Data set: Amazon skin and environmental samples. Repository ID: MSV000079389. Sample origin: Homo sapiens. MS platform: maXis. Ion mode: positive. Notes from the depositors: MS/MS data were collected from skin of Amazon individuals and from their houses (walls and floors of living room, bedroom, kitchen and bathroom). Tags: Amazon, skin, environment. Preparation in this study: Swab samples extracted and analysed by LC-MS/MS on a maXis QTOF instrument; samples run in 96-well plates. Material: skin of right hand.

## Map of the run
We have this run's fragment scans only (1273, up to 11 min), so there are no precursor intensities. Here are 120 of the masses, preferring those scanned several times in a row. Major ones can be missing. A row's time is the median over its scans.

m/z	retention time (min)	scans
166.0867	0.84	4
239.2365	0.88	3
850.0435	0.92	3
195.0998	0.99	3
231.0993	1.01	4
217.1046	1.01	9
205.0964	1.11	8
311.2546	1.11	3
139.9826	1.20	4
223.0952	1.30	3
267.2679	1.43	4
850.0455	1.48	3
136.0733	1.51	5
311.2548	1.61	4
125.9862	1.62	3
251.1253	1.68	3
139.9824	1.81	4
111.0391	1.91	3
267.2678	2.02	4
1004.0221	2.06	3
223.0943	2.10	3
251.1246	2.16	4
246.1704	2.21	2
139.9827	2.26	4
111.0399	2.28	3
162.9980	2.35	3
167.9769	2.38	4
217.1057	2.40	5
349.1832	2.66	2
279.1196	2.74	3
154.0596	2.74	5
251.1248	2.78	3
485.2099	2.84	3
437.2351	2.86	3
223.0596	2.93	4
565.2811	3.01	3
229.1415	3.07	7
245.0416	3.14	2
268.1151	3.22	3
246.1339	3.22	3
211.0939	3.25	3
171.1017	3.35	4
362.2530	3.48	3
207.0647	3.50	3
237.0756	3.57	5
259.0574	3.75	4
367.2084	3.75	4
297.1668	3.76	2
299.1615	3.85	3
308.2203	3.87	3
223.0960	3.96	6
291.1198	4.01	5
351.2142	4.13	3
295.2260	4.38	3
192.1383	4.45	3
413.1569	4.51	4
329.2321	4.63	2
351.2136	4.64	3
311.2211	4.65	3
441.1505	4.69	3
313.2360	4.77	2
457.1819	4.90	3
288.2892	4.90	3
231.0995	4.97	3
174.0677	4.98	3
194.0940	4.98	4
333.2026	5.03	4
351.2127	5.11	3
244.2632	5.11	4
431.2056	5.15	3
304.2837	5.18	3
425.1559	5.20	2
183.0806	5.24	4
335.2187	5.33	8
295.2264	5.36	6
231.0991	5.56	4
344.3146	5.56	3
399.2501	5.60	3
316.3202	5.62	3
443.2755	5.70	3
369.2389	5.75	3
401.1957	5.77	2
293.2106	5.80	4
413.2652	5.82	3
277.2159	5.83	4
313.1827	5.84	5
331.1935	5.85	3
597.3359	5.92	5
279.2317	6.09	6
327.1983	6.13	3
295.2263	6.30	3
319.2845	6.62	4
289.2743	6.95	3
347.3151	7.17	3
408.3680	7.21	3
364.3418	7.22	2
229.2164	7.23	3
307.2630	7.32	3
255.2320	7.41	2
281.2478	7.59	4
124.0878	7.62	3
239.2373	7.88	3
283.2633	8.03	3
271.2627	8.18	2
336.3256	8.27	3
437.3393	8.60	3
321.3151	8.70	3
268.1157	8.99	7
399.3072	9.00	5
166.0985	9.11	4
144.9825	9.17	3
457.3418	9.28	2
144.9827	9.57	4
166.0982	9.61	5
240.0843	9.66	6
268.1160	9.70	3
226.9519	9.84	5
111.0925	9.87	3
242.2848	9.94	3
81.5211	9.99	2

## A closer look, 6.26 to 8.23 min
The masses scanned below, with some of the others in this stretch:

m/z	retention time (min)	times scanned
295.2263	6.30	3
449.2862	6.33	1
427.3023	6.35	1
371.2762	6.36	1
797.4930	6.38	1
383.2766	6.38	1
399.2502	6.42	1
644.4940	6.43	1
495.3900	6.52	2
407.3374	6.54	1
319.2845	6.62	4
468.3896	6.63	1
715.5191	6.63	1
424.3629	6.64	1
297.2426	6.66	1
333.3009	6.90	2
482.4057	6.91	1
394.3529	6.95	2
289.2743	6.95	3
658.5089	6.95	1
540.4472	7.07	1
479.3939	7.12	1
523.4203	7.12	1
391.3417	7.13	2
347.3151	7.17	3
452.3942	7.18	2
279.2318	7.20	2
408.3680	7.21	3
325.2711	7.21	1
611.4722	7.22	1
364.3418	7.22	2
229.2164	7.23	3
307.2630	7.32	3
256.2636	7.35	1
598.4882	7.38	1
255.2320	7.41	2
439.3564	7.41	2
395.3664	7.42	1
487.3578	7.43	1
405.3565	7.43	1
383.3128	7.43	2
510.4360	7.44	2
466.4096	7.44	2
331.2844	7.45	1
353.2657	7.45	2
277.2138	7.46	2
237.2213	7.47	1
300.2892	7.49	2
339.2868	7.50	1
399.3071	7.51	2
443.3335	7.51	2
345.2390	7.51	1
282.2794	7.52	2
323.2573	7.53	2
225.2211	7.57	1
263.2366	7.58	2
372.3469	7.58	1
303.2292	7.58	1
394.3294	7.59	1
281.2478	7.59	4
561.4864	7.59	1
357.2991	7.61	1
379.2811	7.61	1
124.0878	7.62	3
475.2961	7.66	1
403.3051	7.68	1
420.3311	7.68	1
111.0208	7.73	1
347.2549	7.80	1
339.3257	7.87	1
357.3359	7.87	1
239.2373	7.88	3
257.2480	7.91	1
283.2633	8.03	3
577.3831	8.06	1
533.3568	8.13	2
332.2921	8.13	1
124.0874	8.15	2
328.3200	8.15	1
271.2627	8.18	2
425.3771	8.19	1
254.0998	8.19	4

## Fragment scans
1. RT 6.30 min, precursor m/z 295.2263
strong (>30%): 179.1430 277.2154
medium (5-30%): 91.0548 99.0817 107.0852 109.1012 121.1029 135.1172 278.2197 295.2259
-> C18H30O3, seen as [M+H]+: FA 18:3;O.
Annotated peaks: 91.0548 C7H7+; 107.0852 C8H11+; 109.1012 C8H13+; 135.1172 C10H15+; 179.1430 C12H19O+; 277.2154 C18H29O2+ loss of H2O; 295.2259 C18H31O3+ (precursor)

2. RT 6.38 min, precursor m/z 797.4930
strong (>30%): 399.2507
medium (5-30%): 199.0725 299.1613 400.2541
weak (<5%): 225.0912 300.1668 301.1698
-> Tentatively Tri(butoxyethyl)phosphate, CCCCOCCOP(=O)(OCCOCCCC)OCCOCCCC (C18H39O7P, [2M+H]+). This ion alone may not settle the call. (p = 0.62).
Annotated peaks: 199.0725 C6H16O5P+; 299.1613 C12H28O6P+

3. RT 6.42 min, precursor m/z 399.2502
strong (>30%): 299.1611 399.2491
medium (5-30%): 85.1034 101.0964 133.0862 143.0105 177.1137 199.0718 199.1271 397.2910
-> Appears at about the same time as scan 2, and the two masses fit one molecule, C18H39O7P, as [2M+H]+ there and [M+H]+ here. Tentatively Tri(butoxyethyl)phosphate, CCCCOCCOP(=O)(OCCOCCCC)OCCOCCCC (C18H39O7P, [M+H]+).

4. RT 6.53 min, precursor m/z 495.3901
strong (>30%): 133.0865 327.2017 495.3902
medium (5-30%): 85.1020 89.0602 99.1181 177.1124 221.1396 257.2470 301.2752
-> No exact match. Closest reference: Laureth-5, CCCCCCCCCCCCOCCOCCOCCOCCOCCO ([M+H]+ 407.3367), shifted by +88.0524 (+C4H8O2). Formula C26H54O8, [M+H]+. Treat the relationship as a lead only.
Annotated peaks: 85.1020 C6H13+; 89.0602 C4H9O2+; 133.0865 C6H13O3+; 177.1124 C8H17O4+; 221.1396 C10H21O5+; 257.2470 C16H33O2+; 327.2017 C14H31O8+; 495.3902 C26H55O8+ (precursor)

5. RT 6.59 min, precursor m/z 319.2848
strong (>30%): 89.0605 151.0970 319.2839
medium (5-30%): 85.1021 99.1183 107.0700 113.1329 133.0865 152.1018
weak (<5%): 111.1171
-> Formula C18H38O4, ion [M+H]+. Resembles Triethylene Glycol Monododecyl Ether (CCCCCCCCCCCCOCCOCCOCCO) but not peak for peak; possibly an isomer. Chain, branch and double-bond positions are not determined.
Annotated peaks: 85.1021 C6H13+; 107.0700 C4H11O3+; 111.1171 C8H15+; 113.1329 C8H17+; 151.0970 C6H15O4+; 319.2839 C18H39O4+ (precursor)

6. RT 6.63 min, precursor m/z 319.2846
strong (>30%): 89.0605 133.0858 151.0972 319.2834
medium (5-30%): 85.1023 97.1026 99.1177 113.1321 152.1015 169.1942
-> Tentative: Triethylene Glycol Monododecyl Ether (C18H38O4, [M+H]+), CCCCCCCCCCCCOCCOCCOCCO, or a close isomer. Chain, branch and double-bond positions are not determined.
Annotated peaks: 85.1023 C6H13+; 99.1177 C7H15+; 113.1321 C8H17+; 151.0972 C6H15O4+; 319.2834 C18H39O4+ (precursor)

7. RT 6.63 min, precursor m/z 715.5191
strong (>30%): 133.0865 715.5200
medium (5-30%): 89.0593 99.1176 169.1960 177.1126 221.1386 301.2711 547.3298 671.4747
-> Tentatively CCCCCCCCCCCCOCCOCCOCCOCCOCCOCCOCCOCCOCCOCCOCCOCCO or a related isomer (C36H74O13, [M+H]+). (p = 0.55).
Annotated peaks: 89.0593 C4H9O2+; 99.1176 C7H15+; 133.0865 C6H13O3+; 169.1960 C12H25+; 177.1126 C8H17O4+; 221.1386 C10H21O5+; 547.3298 C24H51O13+; 715.5200 C36H75O13+ (precursor)

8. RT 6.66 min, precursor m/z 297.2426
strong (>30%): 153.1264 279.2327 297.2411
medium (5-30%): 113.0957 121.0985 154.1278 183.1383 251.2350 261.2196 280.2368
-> Composition C18H33O3+; not identified further. (p = 0.99).
Annotated peaks: 113.0957 C7H13O+; 153.1264 C10H17O+; 183.1383 C11H19O2+; 261.2196 C18H29O+ loss of 2 H2O; 279.2327 C18H31O2+ loss of H2O; 297.2411 C18H33O3+ (precursor)

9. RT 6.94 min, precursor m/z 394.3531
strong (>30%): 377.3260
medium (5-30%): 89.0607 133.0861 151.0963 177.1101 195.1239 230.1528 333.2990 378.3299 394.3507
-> C21H48NO5+; most likely C21H44O5 as [M+NH4]+. No structure assigned. (p = 0.96). Class: Organooxygen compounds.
Annotated peaks: 151.0963 C6H15O4+; 195.1239 C8H19O5+; 333.2990 C19H41O4+ loss of C2H7NO; 377.3260 C21H45O5+ loss of NH3
Ranked candidates for C21H44O5 [M+NH4]+: 2-[2-[2-(2-tridecoxyethoxy)ethoxy]ethoxy]ethanol, CCCCCCCCCCCCCOCCOCCOCCOCCO 0.24; 2-[2-[2-[2-(11-methyldodecoxy)ethoxy]ethoxy]ethoxy]ethanol, CC(C)CCCCCCCCCCOCCOCCOCCOCCO 0.10; CCCCCCCCCC(C)CCOCCOCCOCCOCCO (in silico) 0.03; not listed 0.63

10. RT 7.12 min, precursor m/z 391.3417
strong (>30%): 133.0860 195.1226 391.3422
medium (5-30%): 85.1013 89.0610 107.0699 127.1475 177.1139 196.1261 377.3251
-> Tentatively 2-[2-[2-(2-tetradecoxyethoxy)ethoxy]ethoxy]ethanol, CCCCCCCCCCCCCCOCCOCCOCCOCCO or a related isomer (C22H46O5, [M+H]+). (p = 0.62). Class: Organooxygen compounds.
Annotated peaks: 85.1013 C6H13+; 107.0699 C4H11O3+; 127.1475 C9H19+; 195.1226 C8H19O5+; 377.3251 C21H45O5+ loss of CH2; 391.3422 C22H47O5+ (precursor)

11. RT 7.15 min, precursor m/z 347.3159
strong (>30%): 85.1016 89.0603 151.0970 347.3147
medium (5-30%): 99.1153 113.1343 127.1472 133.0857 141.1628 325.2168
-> C20H43O4+; most likely C20H42O4 as [M+H]+. No structure assigned. (p = 0.95). Class: Organooxygen compounds.
Annotated peaks: 85.1016 C6H13+; 127.1472 C9H19+; 141.1628 C10H21+; 151.0970 C6H15O4+; 347.3147 C20H43O4+ (precursor)
Ranked candidates for C20H42O4 [M+H]+: 2-[2-(2-tetradecoxyethoxy)ethoxy]ethanol, CCCCCCCCCCCCCCOCCOCCOCCO 0.38; 1-[2-[2-(2-heptoxyethoxy)ethoxy]ethoxy]heptane, CCCCCCCOCCOCCOCCOCCCCCCC 0.04; 2-[2-(2-tetradecan-2-yloxyethoxy)ethoxy]ethanol, CCCCCCCCCCCCC(C)OCCOCCOCCO 0.04; not listed 0.54

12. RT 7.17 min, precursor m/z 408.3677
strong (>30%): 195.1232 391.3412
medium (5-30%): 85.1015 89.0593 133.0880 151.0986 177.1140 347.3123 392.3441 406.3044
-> Comes out with scan 10, and the two masses fit one molecule, C22H46O5, as [M+H]+ there and [M+NH4]+ here. Tentatively 2-[2-[2-(2-tetradecoxyethoxy)ethoxy]ethoxy]ethanol, CCCCCCCCCCCCCCOCCOCCOCCOCCO or a related isomer (C22H46O5, [M+NH4]+). (p = 0.58). Class: Organooxygen compounds.
Annotated peaks: 85.1015 C6H13+; 195.1232 C8H19O5+; 391.3412 C22H47O5+ loss of NH3

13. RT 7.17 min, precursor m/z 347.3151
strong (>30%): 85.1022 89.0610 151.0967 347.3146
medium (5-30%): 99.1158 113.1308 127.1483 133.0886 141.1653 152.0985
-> C20H43O4+; most likely C20H42O4 as [M+H]+. No structure assigned. (p = 0.90). Class: Organooxygen compounds.
Annotated peaks: 85.1022 C6H13+; 99.1158 C7H15+; 127.1483 C9H19+; 151.0967 C6H15O4+; 347.3146 C20H43O4+ (precursor)
Ranked candidates for C20H42O4 [M+H]+: 2-[2-(2-tetradecoxyethoxy)ethoxy]ethanol, CCCCCCCCCCCCCCOCCOCCOCCO 0.38; 1-[2-[2-(2-hexoxyethoxy)ethoxy]ethoxy]octane, CCCCCCCCOCCOCCOCCOCCCCCC 0.03; 2-[2-(2-tetradecan-7-yloxyethoxy)ethoxy]ethanol, CCCCCCCC(CCCCCC)OCCOCCOCCO 0.03; not listed 0.56

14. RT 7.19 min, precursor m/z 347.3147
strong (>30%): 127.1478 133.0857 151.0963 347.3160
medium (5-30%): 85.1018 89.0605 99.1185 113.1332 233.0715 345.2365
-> C20H43O4+; most likely C20H42O4 as [M+H]+. No structure assigned. (p = 0.84).
Annotated peaks: 85.1018 C6H13+; 113.1332 C8H17+; 127.1478 C9H19+; 151.0963 C6H15O4+; 347.3160 C20H43O4+ (precursor)
Ranked candidates for C20H42O4 [M+H]+: 2-[2-(2-tetradecoxyethoxy)ethoxy]ethanol, CCCCCCCCCCCCCCOCCOCCOCCO 0.38; 1-[2-[2-(2-hexoxyethoxy)ethoxy]ethoxy]octane, CCCCCCCCOCCOCCOCCOCCCCCC 0.03; 2-[2-(2-tetradecan-5-yloxyethoxy)ethoxy]ethanol, CCCCCCCCCC(CCCC)OCCOCCOCCO 0.03; not listed 0.56

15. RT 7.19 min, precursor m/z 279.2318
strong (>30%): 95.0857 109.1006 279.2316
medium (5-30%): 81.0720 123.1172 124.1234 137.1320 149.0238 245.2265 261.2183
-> Composition C18H31O2+; not identified further.

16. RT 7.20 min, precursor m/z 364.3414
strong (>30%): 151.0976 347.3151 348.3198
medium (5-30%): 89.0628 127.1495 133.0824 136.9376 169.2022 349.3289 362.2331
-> Appears at about the same time as scan 11, and the two masses fit one molecule, C20H42O4, as [M+H]+ there and [M+NH4]+ here. So this ion is probably C20H46NO4+.

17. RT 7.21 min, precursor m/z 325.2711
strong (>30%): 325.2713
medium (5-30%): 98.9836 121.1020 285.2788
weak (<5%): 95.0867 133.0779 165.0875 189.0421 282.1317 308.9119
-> Best ion formula, uncertain: C18H38NaO3+. This ion alone may not settle the call.

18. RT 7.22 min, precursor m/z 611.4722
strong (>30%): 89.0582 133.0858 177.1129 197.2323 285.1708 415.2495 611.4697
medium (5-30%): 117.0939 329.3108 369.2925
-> C32H67O10+; most likely C32H66O10 as [M+H]+. No structure assigned. Some main peaks are unassigned, so the spectrum may be mixed.

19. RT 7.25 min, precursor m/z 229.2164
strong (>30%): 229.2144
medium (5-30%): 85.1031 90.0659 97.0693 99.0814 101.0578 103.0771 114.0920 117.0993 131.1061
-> Low-mass fragments fit 99.0814 C6H11O+. No formula scored well. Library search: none.

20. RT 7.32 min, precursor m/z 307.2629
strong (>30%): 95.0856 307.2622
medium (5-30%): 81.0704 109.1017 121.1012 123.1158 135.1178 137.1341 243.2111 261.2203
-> C20H35O2+; most likely C20H34O2 as [M+H]+. No structure assigned. (p = 0.91). Class: Fatty Acyls.
Annotated peaks: 81.0704 C6H9+; 95.0856 C7H11+; 109.1017 C8H13+; 121.1012 C9H13+; 123.1158 C9H15+; 135.1178 C10H15+; 243.2111 C18H27+; 261.2203 C18H29O+ loss of C2H6O; 307.2622 C20H35O2+ (precursor)

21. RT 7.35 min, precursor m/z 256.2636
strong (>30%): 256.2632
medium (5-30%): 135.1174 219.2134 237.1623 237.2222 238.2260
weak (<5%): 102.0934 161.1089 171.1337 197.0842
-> Best ion formula, uncertain: C16H34NO+.

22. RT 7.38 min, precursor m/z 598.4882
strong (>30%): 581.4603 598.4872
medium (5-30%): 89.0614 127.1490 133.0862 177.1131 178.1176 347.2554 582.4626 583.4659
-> Best ion formula, uncertain: C31H68NO9+.

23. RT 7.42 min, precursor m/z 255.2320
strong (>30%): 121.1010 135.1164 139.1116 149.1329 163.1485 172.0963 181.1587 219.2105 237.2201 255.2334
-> Composition C16H31O2+; not identified further. (p = 1.00).
Annotated peaks: 121.1010 C9H13+; 135.1164 C10H15+; 139.1116 C9H15O+; 181.1587 C12H21O+ loss of C4H10O; 219.2105 C16H27+ loss of 2 H2O; 237.2201 C16H29O+ loss of H2O; 255.2334 C16H31O2+ (precursor)

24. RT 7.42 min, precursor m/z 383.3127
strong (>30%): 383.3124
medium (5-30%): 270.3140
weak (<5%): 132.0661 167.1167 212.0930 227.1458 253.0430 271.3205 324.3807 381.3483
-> Low-mass fragments fit 132.0661 C5H10NO3+. No formula scored well. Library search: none.

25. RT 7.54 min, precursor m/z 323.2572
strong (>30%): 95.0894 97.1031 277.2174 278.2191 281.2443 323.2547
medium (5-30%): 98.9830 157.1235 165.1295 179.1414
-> Best ion formula, uncertain: C20H35O3+. A better scan would help confirm this. Some main peaks are unassigned, so the spectrum may be mixed.

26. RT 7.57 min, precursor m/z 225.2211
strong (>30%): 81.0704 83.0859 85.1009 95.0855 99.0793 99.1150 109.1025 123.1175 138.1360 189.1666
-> C15H29O+; most likely C15H28O as [M+H]+. No structure assigned.

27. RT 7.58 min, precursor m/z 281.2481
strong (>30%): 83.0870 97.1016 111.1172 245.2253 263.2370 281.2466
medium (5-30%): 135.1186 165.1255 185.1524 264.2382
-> Composition C18H33O2+; not identified further. (p = 1.00). Class: Fatty Acyls.
Annotated peaks: 97.1016 C7H13+; 111.1172 C8H15+; 245.2253 C18H29+ loss of 2 H2O; 263.2370 C18H31O+ loss of H2O; 281.2466 C18H33O2+ (precursor)

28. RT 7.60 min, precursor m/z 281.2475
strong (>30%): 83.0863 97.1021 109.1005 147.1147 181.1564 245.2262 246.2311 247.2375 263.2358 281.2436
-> Composition C18H33O2+; not identified further. (p = 1.00).
Annotated peaks: 83.0863 C6H11+; 97.1021 C7H13+; 109.1005 C8H13+; 245.2262 C18H29+ loss of 2 H2O; 263.2358 C18H31O+ loss of H2O

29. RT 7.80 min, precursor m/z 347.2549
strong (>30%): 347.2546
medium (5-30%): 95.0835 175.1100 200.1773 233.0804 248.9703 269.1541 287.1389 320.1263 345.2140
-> Best ion formula, uncertain: C20H36NaO3+. This ion alone may not settle the call.

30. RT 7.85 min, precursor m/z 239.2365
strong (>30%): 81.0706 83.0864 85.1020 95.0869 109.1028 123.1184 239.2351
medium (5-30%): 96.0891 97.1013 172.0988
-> Composition C16H31O+; not identified further. A better scan would help confirm this.

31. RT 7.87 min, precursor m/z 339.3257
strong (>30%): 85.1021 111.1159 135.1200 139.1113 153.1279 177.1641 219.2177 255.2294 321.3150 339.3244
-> Probably FA 22:1, C22H42O2, as [M+H]+.

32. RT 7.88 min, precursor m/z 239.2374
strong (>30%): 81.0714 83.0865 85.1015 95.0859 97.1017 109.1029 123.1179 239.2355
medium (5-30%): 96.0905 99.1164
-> Composition C16H31O+; not identified further. (p = 1.00). Class: Fatty Acyls.
Annotated peaks: 83.0865 C6H11+; 85.1015 C6H13+; 95.0859 C7H11+; 97.1017 C7H13+; 99.1164 C7H15+; 123.1179 C9H15+; 239.2355 C16H31O+ (precursor)

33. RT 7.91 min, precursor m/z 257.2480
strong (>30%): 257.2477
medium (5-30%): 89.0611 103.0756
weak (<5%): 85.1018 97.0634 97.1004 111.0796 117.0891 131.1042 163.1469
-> Composition C16H33O2+; not identified further.

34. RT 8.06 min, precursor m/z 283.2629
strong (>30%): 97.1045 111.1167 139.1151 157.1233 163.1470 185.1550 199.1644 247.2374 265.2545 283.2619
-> Composition C18H35O2+; not identified further. Some main peaks are unassigned, so the spectrum may be mixed.

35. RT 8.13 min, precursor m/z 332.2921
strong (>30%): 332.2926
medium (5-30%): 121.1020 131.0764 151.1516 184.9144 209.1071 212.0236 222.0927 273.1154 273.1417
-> Best ion formula, uncertain: C20H39NNaO+. This ion alone may not settle the call. Some main peaks are unassigned, so the spectrum may be mixed.

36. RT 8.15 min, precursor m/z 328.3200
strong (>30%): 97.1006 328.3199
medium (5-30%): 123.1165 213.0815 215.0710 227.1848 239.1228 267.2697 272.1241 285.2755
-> Best ion formula, uncertain: C20H42NO2+. A better scan would help confirm this. Some main peaks are unassigned, so the spectrum may be mixed.

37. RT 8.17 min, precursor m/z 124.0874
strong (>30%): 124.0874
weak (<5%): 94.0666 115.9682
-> C6H10N3+; most likely C6H9N3 as [M+H]+. No structure assigned.

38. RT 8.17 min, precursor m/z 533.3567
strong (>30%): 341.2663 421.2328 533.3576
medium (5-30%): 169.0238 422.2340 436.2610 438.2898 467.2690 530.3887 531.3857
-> Low-mass fragments fit 169.0238 C6H5N2O4+. No formula scored well. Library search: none.

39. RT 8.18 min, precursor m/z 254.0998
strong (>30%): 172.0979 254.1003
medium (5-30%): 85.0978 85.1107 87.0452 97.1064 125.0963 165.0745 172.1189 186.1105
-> Best ion formula, uncertain: C10H17NNaO5+. (p = 0.58).
Annotated peaks: 125.0963 C8H13O+; 172.0979 C8H14NO3+ loss of C2H3NaO2; 254.1003 C10H17NNaO5+ (precursor)
Ranked candidates for C10H17NO5 [M+Na]+: 2-[acetyl(2-acetyloxyethyl)amino]ethyl acetate, CC(=O)OCCN(CCOC(C)=O)C(C)=O 0.37; not listed 0.63

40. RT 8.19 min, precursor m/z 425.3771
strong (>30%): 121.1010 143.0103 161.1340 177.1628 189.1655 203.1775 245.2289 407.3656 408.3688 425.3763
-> Composition C30H49O+; not identified further. A better scan would help confirm this.

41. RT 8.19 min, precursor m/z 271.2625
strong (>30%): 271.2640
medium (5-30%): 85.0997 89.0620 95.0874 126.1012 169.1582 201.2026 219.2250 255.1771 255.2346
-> Composition C17H35O2+; not identified further. A better scan would help confirm this. Some main peaks are unassigned, so the spectrum may be mixed.

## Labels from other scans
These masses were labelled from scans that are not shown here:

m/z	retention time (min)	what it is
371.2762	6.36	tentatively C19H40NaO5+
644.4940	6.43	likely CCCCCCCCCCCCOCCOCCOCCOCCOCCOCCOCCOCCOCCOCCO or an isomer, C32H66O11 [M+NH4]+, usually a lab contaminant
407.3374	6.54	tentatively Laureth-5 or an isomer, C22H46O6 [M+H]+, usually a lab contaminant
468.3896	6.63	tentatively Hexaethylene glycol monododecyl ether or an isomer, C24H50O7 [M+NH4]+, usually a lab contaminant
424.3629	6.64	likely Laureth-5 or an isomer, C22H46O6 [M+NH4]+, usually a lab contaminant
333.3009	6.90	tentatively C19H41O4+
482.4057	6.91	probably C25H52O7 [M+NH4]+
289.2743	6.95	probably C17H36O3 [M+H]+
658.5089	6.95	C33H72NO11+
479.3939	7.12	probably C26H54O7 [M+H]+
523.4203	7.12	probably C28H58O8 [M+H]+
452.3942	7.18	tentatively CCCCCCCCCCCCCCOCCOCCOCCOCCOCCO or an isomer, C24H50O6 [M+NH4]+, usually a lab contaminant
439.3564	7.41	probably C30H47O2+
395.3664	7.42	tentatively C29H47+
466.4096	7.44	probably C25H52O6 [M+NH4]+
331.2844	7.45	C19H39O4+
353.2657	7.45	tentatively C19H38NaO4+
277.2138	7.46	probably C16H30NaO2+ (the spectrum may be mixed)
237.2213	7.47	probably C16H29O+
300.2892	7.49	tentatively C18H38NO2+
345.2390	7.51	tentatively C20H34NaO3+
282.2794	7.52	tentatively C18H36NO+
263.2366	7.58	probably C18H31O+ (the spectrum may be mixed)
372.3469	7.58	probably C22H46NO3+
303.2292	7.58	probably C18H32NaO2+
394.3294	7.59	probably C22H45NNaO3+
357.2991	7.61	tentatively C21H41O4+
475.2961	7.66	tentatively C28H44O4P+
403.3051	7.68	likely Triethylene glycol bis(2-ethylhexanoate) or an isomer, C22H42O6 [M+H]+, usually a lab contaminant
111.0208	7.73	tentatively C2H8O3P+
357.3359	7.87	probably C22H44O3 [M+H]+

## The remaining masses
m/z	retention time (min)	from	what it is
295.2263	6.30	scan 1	putatively FA 18:3;O, C18H30O3 [M+H]+
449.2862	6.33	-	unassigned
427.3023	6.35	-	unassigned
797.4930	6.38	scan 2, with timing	probably [2M+H]+ of the molecule that gives 399.2502 (tentatively Tri(butoxyethyl)phosphate), usually a lab contaminant
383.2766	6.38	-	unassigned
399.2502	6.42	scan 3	tentatively Tri(butoxyethyl)phosphate, C18H39O7P [M+H]+, usually a lab contaminant
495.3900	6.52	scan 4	probably C26H54O8 [M+H]+
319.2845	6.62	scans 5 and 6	tentatively Triethylene Glycol Monododecyl Ether or an isomer, C18H38O4 [M+H]+, usually a lab contaminant
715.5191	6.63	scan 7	tentatively CCCCCCCCCCCCOCCOCCOCCOCCOCCOCCOCCOCCOCCOCCOCCOCCO or an isomer, C36H74O13 [M+H]+, usually a lab contaminant
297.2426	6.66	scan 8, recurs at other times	C18H33O3+ (perhaps background, or a peak's tail)
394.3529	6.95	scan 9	probably C21H44O5 [M+NH4]+
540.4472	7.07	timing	probably [M+NH4]+ of the molecule that gives 523.4203 (C28H58O8)
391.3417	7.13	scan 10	tentatively 2-[2-[2-(2-tetradecoxyethoxy)ethoxy]ethoxy]ethanol or an isomer, C22H46O5 [M+H]+, usually a lab contaminant
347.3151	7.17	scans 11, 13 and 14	probably C20H42O4 [M+H]+
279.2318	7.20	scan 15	probably C18H31O2+
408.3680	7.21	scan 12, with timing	probably [M+NH4]+ of the molecule that gives 391.3417 (C22H46O5), usually a lab contaminant
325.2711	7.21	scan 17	tentatively C18H38NaO3+
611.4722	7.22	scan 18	probably C32H66O10 [M+H]+ (the spectrum may be mixed)
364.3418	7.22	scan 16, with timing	probably [M+NH4]+ of the molecule that gives 347.3151 (C20H42O4)
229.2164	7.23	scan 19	unassigned
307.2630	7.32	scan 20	probably C20H34O2 [M+H]+
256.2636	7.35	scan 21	tentatively C16H34NO+
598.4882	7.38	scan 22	tentatively C31H68NO9+
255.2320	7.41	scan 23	C16H31O2+
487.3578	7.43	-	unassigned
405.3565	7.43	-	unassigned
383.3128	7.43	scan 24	unassigned
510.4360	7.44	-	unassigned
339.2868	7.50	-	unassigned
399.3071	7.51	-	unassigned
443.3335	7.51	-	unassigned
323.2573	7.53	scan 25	tentatively C20H35O3+ (the spectrum may be mixed)
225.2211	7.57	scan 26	probably C15H28O [M+H]+
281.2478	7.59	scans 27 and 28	C18H33O2+
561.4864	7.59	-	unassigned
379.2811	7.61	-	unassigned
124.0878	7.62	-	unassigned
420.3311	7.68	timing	probably [M+NH4]+ of the molecule that gives 403.3051 (likely Triethylene glycol bis(2-ethylhexanoate) or an isomer), usually a lab contaminant
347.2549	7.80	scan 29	tentatively C20H36NaO3+
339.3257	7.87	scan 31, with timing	likely FA 22:1, C22H42O2 [M+H]+, though it may just be [M+H-H2O]+ of the molecule that gives 357.3359 (C22H44O3)
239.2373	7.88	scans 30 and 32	probably C16H31O+
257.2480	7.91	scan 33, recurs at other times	probably C16H33O2+ (perhaps background, or a peak's tail)
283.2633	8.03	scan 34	probably C18H35O2+ (the spectrum may be mixed)
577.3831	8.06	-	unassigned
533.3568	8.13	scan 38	unassigned
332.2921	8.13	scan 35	tentatively C20H39NNaO+ (the spectrum may be mixed)
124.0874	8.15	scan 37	probably C6H9N3 [M+H]+
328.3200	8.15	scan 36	tentatively C20H42NO2+ (the spectrum may be mixed)
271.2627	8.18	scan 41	probably C17H35O2+ (the spectrum may be mixed)
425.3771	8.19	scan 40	probably C30H49O+
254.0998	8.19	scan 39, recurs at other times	tentatively C10H17NNaO5+ (perhaps background, or a peak's tail)

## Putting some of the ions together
- At 6.42 min, 2 masses probably come from one molecule, tentatively Tri(butoxyethyl)phosphate (C18H39O7P), usually a lab contaminant: 399.2502 [M+H]+ and 797.4930 [2M+H]+.
- At 7.12 min, 2 masses probably come from one molecule, C28H58O8: 523.4203 [M+H]+ and 540.4472 [M+NH4]+.
- At 7.13 min, 2 masses probably come from one molecule, tentatively 2-[2-[2-(2-tetradecoxyethoxy)ethoxy]ethoxy]ethanol or an isomer (C22H46O5), usually a lab contaminant: 391.3417 [M+H]+ and 408.3680 [M+NH4]+.
- At 7.17 min, 2 masses probably come from one molecule, C20H42O4: 347.3151 [M+H]+ and 364.3418 [M+NH4]+.
- At 7.68 min, 2 masses probably come from one molecule, likely Triethylene glycol bis(2-ethylhexanoate) or an isomer (C22H42O6), usually a lab contaminant: 403.3051 [M+H]+ and 420.3311 [M+NH4]+.